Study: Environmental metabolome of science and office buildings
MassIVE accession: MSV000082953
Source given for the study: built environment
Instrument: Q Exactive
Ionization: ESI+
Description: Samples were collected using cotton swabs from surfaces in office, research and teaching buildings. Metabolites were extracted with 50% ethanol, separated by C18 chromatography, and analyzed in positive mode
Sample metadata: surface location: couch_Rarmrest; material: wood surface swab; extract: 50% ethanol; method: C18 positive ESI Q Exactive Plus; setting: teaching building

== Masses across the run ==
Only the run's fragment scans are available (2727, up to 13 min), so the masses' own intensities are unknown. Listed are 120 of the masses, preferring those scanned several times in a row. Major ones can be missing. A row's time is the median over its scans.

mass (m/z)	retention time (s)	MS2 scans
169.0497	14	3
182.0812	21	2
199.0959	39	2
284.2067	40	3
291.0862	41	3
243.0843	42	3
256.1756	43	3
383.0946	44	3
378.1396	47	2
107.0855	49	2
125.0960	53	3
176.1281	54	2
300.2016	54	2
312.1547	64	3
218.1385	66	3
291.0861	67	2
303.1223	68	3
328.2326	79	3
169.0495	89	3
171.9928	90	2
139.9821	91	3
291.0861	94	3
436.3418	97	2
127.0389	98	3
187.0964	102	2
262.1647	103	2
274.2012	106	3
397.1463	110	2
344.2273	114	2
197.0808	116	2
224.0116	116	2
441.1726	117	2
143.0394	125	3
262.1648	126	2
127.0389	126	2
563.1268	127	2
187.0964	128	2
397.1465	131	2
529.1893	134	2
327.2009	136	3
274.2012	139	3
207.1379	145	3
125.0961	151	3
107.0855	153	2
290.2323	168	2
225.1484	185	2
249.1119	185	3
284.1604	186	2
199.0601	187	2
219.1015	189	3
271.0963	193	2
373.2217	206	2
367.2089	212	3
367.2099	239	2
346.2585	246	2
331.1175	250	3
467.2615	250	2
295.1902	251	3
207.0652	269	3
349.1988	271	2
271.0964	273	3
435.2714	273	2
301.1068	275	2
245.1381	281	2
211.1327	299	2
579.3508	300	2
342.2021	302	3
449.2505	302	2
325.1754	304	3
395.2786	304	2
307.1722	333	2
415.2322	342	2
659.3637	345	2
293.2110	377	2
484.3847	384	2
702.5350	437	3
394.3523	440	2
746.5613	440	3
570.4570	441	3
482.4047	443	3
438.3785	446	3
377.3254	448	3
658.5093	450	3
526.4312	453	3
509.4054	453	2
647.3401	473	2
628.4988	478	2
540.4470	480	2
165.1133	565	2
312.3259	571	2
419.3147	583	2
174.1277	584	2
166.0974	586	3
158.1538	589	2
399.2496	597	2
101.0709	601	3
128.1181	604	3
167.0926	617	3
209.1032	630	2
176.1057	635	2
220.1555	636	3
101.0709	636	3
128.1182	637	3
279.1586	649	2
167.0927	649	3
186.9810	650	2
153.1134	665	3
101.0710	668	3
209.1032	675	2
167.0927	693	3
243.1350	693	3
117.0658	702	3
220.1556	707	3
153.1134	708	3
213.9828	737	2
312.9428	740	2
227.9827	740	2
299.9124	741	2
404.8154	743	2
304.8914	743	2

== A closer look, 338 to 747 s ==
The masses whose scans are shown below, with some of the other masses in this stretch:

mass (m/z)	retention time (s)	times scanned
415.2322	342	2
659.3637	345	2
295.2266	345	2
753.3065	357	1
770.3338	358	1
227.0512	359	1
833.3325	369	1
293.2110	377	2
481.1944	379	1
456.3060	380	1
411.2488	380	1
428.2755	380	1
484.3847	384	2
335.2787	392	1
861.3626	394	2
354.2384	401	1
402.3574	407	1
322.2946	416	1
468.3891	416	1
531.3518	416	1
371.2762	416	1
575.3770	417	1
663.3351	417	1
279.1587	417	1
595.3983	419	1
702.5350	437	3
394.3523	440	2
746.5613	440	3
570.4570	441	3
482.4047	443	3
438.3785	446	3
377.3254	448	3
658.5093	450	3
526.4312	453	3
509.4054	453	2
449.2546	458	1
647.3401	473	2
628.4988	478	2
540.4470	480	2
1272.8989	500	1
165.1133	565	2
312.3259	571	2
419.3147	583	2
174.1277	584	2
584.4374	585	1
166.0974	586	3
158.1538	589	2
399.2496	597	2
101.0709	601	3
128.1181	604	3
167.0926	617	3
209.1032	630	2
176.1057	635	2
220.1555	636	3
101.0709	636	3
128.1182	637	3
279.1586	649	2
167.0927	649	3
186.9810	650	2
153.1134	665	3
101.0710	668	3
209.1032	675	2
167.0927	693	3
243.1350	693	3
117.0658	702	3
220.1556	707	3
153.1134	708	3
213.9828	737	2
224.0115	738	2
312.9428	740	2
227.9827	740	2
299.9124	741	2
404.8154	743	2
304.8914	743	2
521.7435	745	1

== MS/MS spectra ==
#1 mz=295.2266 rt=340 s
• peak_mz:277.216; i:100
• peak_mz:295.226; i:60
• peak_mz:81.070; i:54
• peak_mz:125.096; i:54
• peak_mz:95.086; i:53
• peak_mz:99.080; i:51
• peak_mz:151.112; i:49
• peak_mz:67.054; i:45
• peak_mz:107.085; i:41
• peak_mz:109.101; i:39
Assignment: Composition C18H31O3+; not identified further.
Peaks:
  m/z 295.226 C18H31O3+ precursor
  m/z 277.216 C18H29O2+ loss of H2O
  m/z 151.112 C10H15O+
  m/z 125.096 C8H13O+
  m/z 109.101 C8H13+
  m/z 107.085 C8H11+
  m/z 99.080 C6H11O+
  m/z 95.086 C7H11+
  m/z 81.070 C6H9+
  m/z 67.054 C5H7+

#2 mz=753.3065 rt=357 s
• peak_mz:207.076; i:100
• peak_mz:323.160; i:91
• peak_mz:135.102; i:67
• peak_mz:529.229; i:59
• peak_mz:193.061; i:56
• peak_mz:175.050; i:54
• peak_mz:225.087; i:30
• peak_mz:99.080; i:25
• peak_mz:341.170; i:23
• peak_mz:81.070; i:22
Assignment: Low-mass fragments fit 135.102 C6H15O3+, 99.080 C6H11O+, 81.070 C6H9+. Ranked ion formulas (unconfirmed): C35H49N2O16+ 0.14. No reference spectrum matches.

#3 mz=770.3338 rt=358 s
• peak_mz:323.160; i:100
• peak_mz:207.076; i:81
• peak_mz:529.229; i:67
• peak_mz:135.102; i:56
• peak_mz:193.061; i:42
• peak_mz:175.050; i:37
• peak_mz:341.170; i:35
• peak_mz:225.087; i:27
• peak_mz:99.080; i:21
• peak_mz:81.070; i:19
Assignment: Low-mass fragments fit 135.102 C6H15O3+, 99.080 C6H11O+, 81.070 C6H9+. No formula scored well. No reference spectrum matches.

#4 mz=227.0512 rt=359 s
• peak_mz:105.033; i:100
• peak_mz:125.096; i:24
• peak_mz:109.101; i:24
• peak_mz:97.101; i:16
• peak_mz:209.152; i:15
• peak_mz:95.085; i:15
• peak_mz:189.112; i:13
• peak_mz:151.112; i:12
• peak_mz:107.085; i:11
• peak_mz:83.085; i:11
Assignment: No formula scored well. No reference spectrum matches.

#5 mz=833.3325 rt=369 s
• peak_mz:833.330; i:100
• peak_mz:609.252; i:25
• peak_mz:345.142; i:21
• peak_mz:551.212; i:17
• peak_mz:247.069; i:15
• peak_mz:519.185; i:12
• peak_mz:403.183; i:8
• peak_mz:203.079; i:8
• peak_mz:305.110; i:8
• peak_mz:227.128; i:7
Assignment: No formula scored well. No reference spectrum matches.

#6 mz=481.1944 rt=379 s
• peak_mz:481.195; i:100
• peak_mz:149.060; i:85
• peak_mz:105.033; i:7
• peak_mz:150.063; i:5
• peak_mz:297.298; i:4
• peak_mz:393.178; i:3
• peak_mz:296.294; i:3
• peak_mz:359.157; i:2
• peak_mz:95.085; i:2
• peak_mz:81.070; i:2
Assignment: Ranked ion formulas (unconfirmed): C24H30N2NaO7+ 0.20. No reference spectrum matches.

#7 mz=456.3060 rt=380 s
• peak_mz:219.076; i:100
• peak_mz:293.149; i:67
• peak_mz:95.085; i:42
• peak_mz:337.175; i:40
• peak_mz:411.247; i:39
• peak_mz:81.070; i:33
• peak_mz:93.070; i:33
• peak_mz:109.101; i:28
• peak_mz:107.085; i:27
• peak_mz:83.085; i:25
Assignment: Mass differences fit C2H7N to 411.247. Low-mass fragments fit 109.101 C8H13+, 107.085 C8H11+, 95.085 C7H11+, 93.070 C7H9+, 83.085 C6H11+, 81.070 C6H9+. No formula scored well. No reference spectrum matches.

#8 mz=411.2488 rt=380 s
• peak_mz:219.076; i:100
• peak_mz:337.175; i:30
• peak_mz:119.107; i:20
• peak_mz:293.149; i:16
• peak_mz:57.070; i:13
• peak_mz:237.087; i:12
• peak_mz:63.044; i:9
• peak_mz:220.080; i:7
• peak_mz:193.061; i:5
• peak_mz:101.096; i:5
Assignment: [M+H]+ of C21H34N2O6; best candidate, uncertain: CCCCOCCOC(=O)Nc1ccc(C)c(NC(=O)OCCOCCCC)c1.
Peaks:
  m/z 337.175 C17H25N2O5+ loss of C4H10O
  m/z 293.149 C15H21N2O4+
  m/z 237.087 C11H13N2O4+
  m/z 219.076 C11H11N2O3+
  m/z 193.061 C9H9N2O3+
  m/z 119.107 C6H15O2+
  m/z 101.096 C6H13O+
  m/z 63.044 C2H7O2+
  m/z 57.070 C4H9+
Ranked candidates for C21H34N2O6 [M+H]+:
  0.67 CCCCOCCOC(=O)Nc1ccc(C)c(NC(=O)OCCOCCCC)c1
  0.33 something else

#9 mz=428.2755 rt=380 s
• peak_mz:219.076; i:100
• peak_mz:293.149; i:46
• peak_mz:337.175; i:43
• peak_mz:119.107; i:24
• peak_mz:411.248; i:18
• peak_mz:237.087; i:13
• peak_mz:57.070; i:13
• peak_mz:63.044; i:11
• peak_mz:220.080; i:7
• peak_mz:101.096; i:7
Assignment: Comes out with scan 8, and the two masses fit one molecule, C21H34N2O6, as [M+H]+ there and [M+NH4]+ here. [M+NH4]+ of C21H34N2O6; best candidate, uncertain: CCCCOCCOC(=O)Nc1ccc(C)c(NC(=O)OCCOCCCC)c1. Likely class: Benzene and substituted derivatives.
Peaks:
  m/z 411.248 C21H35N2O6+ loss of NH3
  m/z 219.076 C11H11N2O3+
  m/z 119.107 C6H15O2+
  m/z 101.096 C6H13O+
  m/z 63.044 C2H7O2+
  m/z 57.070 C4H9+
Ranked candidates for C21H34N2O6 [M+NH4]+:
  0.54 CCCCOCCOC(=O)Nc1ccc(C)c(NC(=O)OCCOCCCC)c1
  0.46 something else

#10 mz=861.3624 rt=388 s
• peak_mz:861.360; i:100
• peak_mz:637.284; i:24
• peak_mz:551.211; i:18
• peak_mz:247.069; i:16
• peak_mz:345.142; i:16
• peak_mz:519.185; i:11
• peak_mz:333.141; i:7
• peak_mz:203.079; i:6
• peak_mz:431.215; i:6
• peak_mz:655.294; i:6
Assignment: No formula scored well. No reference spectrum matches.

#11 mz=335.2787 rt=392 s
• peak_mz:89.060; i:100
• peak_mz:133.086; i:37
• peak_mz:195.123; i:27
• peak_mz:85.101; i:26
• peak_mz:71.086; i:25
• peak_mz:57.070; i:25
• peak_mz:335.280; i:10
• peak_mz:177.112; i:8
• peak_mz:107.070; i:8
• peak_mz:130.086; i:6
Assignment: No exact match. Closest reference: 3,6,9,12-Tetraoxatetracosan-1-ol, CCCCCCCCCCCCOCCOCCOCCOCCO ([M+H]+ 363.3105), shifted by -28.0313 (-C2H4). Ion C18H39O5+, neutral C18H38O5. Likely change: C2H4 fewer (chain two carbons shorter). The scaffold is a hypothesis.
Peaks:
  m/z 335.280 C18H39O5+ precursor
  m/z 195.123 C8H19O5+
  m/z 107.070 C4H11O3+
  m/z 85.101 C6H13+
  m/z 71.086 C5H11+
  m/z 57.070 C4H9+

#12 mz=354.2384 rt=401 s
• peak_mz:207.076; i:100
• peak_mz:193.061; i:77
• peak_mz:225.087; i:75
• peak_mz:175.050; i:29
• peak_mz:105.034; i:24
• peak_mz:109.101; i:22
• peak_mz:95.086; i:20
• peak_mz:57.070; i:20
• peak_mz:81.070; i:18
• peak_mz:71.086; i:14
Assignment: Low-mass fragments fit 109.101 C8H13+, 95.086 C7H11+, 81.070 C6H9+, 71.086 C5H11+, 57.070 C4H9+. No formula scored well. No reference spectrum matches.

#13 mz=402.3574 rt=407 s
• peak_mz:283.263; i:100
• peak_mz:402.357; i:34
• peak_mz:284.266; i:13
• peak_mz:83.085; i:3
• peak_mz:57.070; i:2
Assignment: Composition C23H48NO4+; not identified further.
Peaks:
  m/z 402.357 C23H48NO4+ precursor
  m/z 283.263 C18H35O2+

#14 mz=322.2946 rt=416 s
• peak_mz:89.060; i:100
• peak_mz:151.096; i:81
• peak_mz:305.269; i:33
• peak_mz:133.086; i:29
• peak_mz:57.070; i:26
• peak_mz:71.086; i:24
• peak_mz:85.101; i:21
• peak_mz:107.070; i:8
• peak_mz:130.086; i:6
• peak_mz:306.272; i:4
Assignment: Likely 2-[2-(2-undecoxyethoxy)ethoxy]ethanol, CCCCCCCCCCCOCCOCCOCCO or a close isomer (C17H36O4, [M+NH4]+).
Peaks:
  m/z 305.269 C17H37O4+ loss of NH3
  m/z 151.096 C6H15O4+
  m/z 107.070 C4H11O3+
  m/z 85.101 C6H13+
  m/z 71.086 C5H11+
  m/z 57.070 C4H9+

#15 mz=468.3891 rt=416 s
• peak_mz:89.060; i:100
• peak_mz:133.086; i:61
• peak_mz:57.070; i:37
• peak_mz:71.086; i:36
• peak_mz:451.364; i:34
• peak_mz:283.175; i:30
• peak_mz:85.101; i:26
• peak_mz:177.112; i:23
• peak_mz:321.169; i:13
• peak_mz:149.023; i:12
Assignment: [M+NH4]+ of C24H50O7; a weak lead is Hexaethylene glycol monododecyl ether, CCCCCCCCCCCCOCCOCCOCCOCCOCCOCCO or something close to it. Likely class: Organooxygen compounds.
Peaks:
  m/z 451.364 C24H51O7+ loss of NH3
  m/z 283.175 C12H27O7+
  m/z 85.101 C6H13+
  m/z 71.086 C5H11+
  m/z 57.070 C4H9+

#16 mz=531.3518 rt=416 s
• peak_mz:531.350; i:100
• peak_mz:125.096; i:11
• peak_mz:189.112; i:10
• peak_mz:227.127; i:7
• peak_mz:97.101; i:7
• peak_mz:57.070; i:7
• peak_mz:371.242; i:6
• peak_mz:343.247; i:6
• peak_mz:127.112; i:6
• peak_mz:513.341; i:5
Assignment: Best ion formula, uncertain: C28H51O9+.
Peaks:
  m/z 531.350 C28H51O9+ precursor
  m/z 513.341 C28H49O8+ loss of H2O
  m/z 371.242 C20H35O6+
  m/z 343.247 C19H35O5+
  m/z 227.127 C12H19O4+
  m/z 189.112 C9H17O4+
  m/z 127.112 C8H15O+
  m/z 125.096 C8H13O+
  m/z 97.101 C7H13+
  m/z 57.070 C4H9+

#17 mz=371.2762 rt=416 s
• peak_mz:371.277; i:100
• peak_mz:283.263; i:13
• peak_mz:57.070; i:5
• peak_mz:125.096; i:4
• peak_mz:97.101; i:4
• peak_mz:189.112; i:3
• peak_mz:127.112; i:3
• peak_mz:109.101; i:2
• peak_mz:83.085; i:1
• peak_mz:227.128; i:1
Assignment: C19H40NaO5+; most likely C19H40O5 as [M+Na]+. No structure assigned. Likely class: Organooxygen compounds. This ion alone may not settle the call.
Peaks:
  m/z 371.277 C19H40NaO5+ precursor
  m/z 283.263 C18H35O2+
  m/z 189.112 C9H17O4+
  m/z 127.112 C8H15O+
  m/z 125.096 C8H13O+
  m/z 109.101 C8H13+
  m/z 97.101 C7H13+
  m/z 83.085 C6H11+
  m/z 57.070 C4H9+

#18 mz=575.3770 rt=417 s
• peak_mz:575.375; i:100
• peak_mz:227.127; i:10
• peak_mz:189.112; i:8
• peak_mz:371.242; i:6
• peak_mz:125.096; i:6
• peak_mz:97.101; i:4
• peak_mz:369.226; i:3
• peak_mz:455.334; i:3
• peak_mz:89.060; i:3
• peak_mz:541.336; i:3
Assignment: C28H56NaO10+; most likely C28H56O10 as [M+Na]+. No structure assigned.
Peaks:
  m/z 575.375 C28H56NaO10+ precursor
  m/z 455.334 C24H48NaO6+
  m/z 227.127 C12H19O4+
  m/z 189.112 C9H17O4+
  m/z 125.096 C8H13O+
  m/z 97.101 C7H13+
  m/z 89.060 C4H9O2+

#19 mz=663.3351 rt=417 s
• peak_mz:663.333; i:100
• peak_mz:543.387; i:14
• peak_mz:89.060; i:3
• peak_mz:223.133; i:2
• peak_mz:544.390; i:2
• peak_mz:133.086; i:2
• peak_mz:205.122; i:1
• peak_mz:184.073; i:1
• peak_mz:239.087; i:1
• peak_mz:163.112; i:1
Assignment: Low-mass fragments fit 163.112 C11H15O+, 133.086 C6H13O3+, 89.060 C4H9O2+. Commonly read as 89.060 (polyethylene glycol unit), though other structures fit. No formula scored well. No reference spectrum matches.

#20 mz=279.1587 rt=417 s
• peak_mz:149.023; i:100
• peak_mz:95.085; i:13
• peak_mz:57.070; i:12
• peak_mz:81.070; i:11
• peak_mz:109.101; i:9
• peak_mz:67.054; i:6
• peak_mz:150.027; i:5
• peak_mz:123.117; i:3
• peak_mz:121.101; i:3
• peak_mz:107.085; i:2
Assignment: C16H23O4+; most likely C16H22O4 as [M+H]+. No structure assigned. Likely class: Benzene and substituted derivatives.
Peaks:
  m/z 149.023 C8H5O3+
  m/z 109.101 C8H13+
  m/z 95.085 C7H11+
  m/z 81.070 C6H9+
  m/z 67.054 C5H7+
  m/z 57.070 C4H9+

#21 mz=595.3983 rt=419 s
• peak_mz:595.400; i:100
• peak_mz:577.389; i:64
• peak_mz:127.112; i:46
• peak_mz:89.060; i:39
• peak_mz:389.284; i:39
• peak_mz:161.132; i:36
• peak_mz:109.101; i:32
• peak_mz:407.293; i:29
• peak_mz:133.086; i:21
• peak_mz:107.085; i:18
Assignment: Mass differences fit H2O to 577.389. Low-mass fragments fit 161.132 C12H17+, 133.086 C6H13O3+, 127.112 C8H15O+, 109.101 C8H13+, 107.085 C8H11+, 89.060 C4H9O2+. Commonly read as 133.086 (polyethylene glycol unit), 89.060 (polyethylene glycol unit), though other structures fit. No formula scored well. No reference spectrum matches.

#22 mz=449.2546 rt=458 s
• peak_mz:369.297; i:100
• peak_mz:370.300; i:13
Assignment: Likely 2-[2-(2-tetradecoxyethoxy)ethoxy]ethyl hydrogen sulfate, CCCCCCCCCCCCCCOCCOCCOCCOS(=O)(=O)O or a close isomer (C20H42O7S, [M+Na]+). Likely class: Organic sulfuric acids and derivatives.
Peaks:
  m/z 369.297 C20H42NaO4+ loss of SO3

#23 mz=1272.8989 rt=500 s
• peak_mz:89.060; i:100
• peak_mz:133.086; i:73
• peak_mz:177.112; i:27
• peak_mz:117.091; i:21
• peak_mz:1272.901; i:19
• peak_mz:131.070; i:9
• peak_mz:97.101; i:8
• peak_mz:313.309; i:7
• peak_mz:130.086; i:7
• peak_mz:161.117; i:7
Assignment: [M+NH4]+ of C62H126O24; a weak lead is CCCCCCCCCCCCCCCCOCCOCCOCCOCCOCCOCCOCCOCCOCCOCCOCCOCCOCCOCCOCCOCCOCCOCCOCCOCCOCCOCCOCCO or something close to it.
Peaks:
  m/z 1272.901 C62H130NO24+ precursor
  m/z 313.309 C20H41O2+
  m/z 177.112 C8H17O4+
  m/z 161.117 C8H17O3+
  m/z 133.086 C6H13O3+
  m/z 131.070 C6H11O3+
  m/z 117.091 C6H13O2+
  m/z 97.101 C7H13+
  m/z 89.060 C4H9O2+
Ranked candidates for C62H126O24 [M+NH4]+:
  0.34 CCCCCCCCCCCCCCCCOCCOCCOCCOCCOCCOCCOCCOCCOCCOCCOCCOCCOCCOCCOCCOCCOCCOCCOCCOCCOCCOCCOCCO
  0.66 something else

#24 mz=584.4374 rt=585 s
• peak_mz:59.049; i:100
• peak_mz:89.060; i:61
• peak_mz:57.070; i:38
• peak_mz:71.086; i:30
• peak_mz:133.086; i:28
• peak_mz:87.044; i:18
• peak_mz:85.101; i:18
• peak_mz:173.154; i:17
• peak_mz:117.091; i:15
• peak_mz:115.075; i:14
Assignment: Best ion formula, uncertain: C29H62NO10+.
Peaks:
  m/z 173.154 C10H21O2+
  m/z 133.086 C6H13O3+
  m/z 117.091 C6H13O2+
  m/z 115.075 C6H11O2+
  m/z 89.060 C4H9O2+
  m/z 87.044 C4H7O2+
  m/z 85.101 C6H13+
  m/z 71.086 C5H11+
  m/z 59.049 C3H7O+
  m/z 57.070 C4H9+

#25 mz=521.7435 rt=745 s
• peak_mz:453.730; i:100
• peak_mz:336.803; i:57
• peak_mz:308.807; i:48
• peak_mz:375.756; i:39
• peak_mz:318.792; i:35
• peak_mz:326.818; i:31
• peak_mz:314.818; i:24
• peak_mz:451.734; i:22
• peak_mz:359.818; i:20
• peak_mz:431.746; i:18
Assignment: Likely inorganic or metal-containing ion.

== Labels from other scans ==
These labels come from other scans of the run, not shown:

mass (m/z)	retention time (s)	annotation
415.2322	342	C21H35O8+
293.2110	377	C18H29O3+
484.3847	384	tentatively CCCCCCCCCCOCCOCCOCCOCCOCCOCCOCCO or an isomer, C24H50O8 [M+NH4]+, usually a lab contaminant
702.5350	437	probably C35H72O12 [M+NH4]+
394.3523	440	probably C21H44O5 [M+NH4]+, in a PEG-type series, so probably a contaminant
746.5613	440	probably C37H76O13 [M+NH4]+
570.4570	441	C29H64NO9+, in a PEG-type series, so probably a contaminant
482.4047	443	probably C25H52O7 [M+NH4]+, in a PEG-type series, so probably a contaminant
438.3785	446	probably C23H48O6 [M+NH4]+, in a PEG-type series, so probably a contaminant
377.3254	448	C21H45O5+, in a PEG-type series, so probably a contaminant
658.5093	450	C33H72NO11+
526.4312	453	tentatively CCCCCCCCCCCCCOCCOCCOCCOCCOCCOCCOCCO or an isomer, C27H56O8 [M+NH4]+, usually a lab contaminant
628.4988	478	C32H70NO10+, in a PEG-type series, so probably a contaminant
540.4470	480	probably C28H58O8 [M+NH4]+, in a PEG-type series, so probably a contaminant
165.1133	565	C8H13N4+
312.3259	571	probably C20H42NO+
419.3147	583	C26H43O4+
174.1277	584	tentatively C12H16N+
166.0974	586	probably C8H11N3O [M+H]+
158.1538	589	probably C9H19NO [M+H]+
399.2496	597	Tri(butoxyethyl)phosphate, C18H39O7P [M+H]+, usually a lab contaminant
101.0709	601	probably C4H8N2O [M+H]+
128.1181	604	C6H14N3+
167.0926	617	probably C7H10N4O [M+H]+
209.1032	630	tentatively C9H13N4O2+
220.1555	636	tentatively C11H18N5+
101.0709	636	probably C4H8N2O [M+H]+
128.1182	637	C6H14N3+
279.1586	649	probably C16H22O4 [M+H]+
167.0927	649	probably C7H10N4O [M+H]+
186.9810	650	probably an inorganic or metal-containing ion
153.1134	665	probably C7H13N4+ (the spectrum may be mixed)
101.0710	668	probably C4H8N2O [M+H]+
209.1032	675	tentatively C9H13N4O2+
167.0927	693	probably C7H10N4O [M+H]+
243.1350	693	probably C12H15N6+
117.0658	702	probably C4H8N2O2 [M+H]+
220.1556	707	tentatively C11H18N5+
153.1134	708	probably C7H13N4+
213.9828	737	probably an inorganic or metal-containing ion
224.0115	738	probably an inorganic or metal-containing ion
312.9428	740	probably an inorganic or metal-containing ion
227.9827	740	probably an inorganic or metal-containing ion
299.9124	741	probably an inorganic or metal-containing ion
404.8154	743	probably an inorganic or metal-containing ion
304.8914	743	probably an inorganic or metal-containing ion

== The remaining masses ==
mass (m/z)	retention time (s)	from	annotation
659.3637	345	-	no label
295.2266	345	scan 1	C18H31O3+
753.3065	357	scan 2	no label
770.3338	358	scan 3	no label
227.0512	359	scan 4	no label
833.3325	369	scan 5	no label
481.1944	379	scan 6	no label
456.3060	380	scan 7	no label
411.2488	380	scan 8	tentatively CCCCOCCOC(=O)Nc1ccc(C)c(NC(=O)OCCOCCCC)c1, C21H34N2O6 [M+H]+
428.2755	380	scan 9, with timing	probably [M+NH4]+ of the molecule that gives 411.2488 (tentatively CCCCOCCOC(=O)Nc1ccc(C)c(NC(=O)OCCOCCCC)c1)
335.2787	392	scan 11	probably C18H38O5 [M+H]+
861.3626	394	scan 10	no label
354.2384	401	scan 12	no label
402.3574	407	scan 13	C23H48NO4+
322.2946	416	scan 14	likely 2-[2-(2-undecoxyethoxy)ethoxy]ethanol or an isomer, C17H36O4 [M+NH4]+, usually a lab contaminant
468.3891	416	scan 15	tentatively Hexaethylene glycol monododecyl ether or an isomer, C24H50O7 [M+NH4]+, usually a lab contaminant
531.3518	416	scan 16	tentatively C28H51O9+
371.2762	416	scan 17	probably C19H40O5 [M+Na]+
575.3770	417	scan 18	probably C28H56O10 [M+Na]+
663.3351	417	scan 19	no label
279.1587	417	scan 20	probably C16H22O4 [M+H]+
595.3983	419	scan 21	no label
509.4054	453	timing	probably [M+H]+ of the molecule that gives 526.4312 (tentatively CCCCCCCCCCCCCOCCOCCOCCOCCOCCOCCOCCO or an isomer), usually a lab contaminant
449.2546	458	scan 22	likely 2-[2-(2-tetradecoxyethoxy)ethoxy]ethyl hydrogen sulfate or an isomer, C20H42O7S [M+Na]+, usually a lab contaminant
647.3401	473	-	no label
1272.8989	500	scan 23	tentatively CCCCCCCCCCCCCCCCOCCOCCOCCOCCOCCOCCOCCOCCOCCOCCOCCOCCOCCOCCOCCOCCOCCOCCOCCOCCOCCOCCOCCO or an isomer, C62H126O24 [M+NH4]+, usually a lab contaminant
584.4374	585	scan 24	tentatively C29H62NO10+
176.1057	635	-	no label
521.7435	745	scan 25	probably an inorganic or metal-containing ion

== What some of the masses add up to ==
- At 380 s, 2 masses probably come from one molecule, tentatively CCCCOCCOC(=O)Nc1ccc(C)c(NC(=O)OCCOCCCC)c1 (C21H34N2O6): 411.2488 [M+H]+ and 428.2755 [M+NH4]+.
- At 453 s, 2 masses probably come from one molecule, tentatively CCCCCCCCCCCCCOCCOCCOCCOCCOCCOCCOCCO or an isomer (C27H56O8), usually a lab contaminant: 526.4312 [M+NH4]+ and 509.4054 [M+H]+.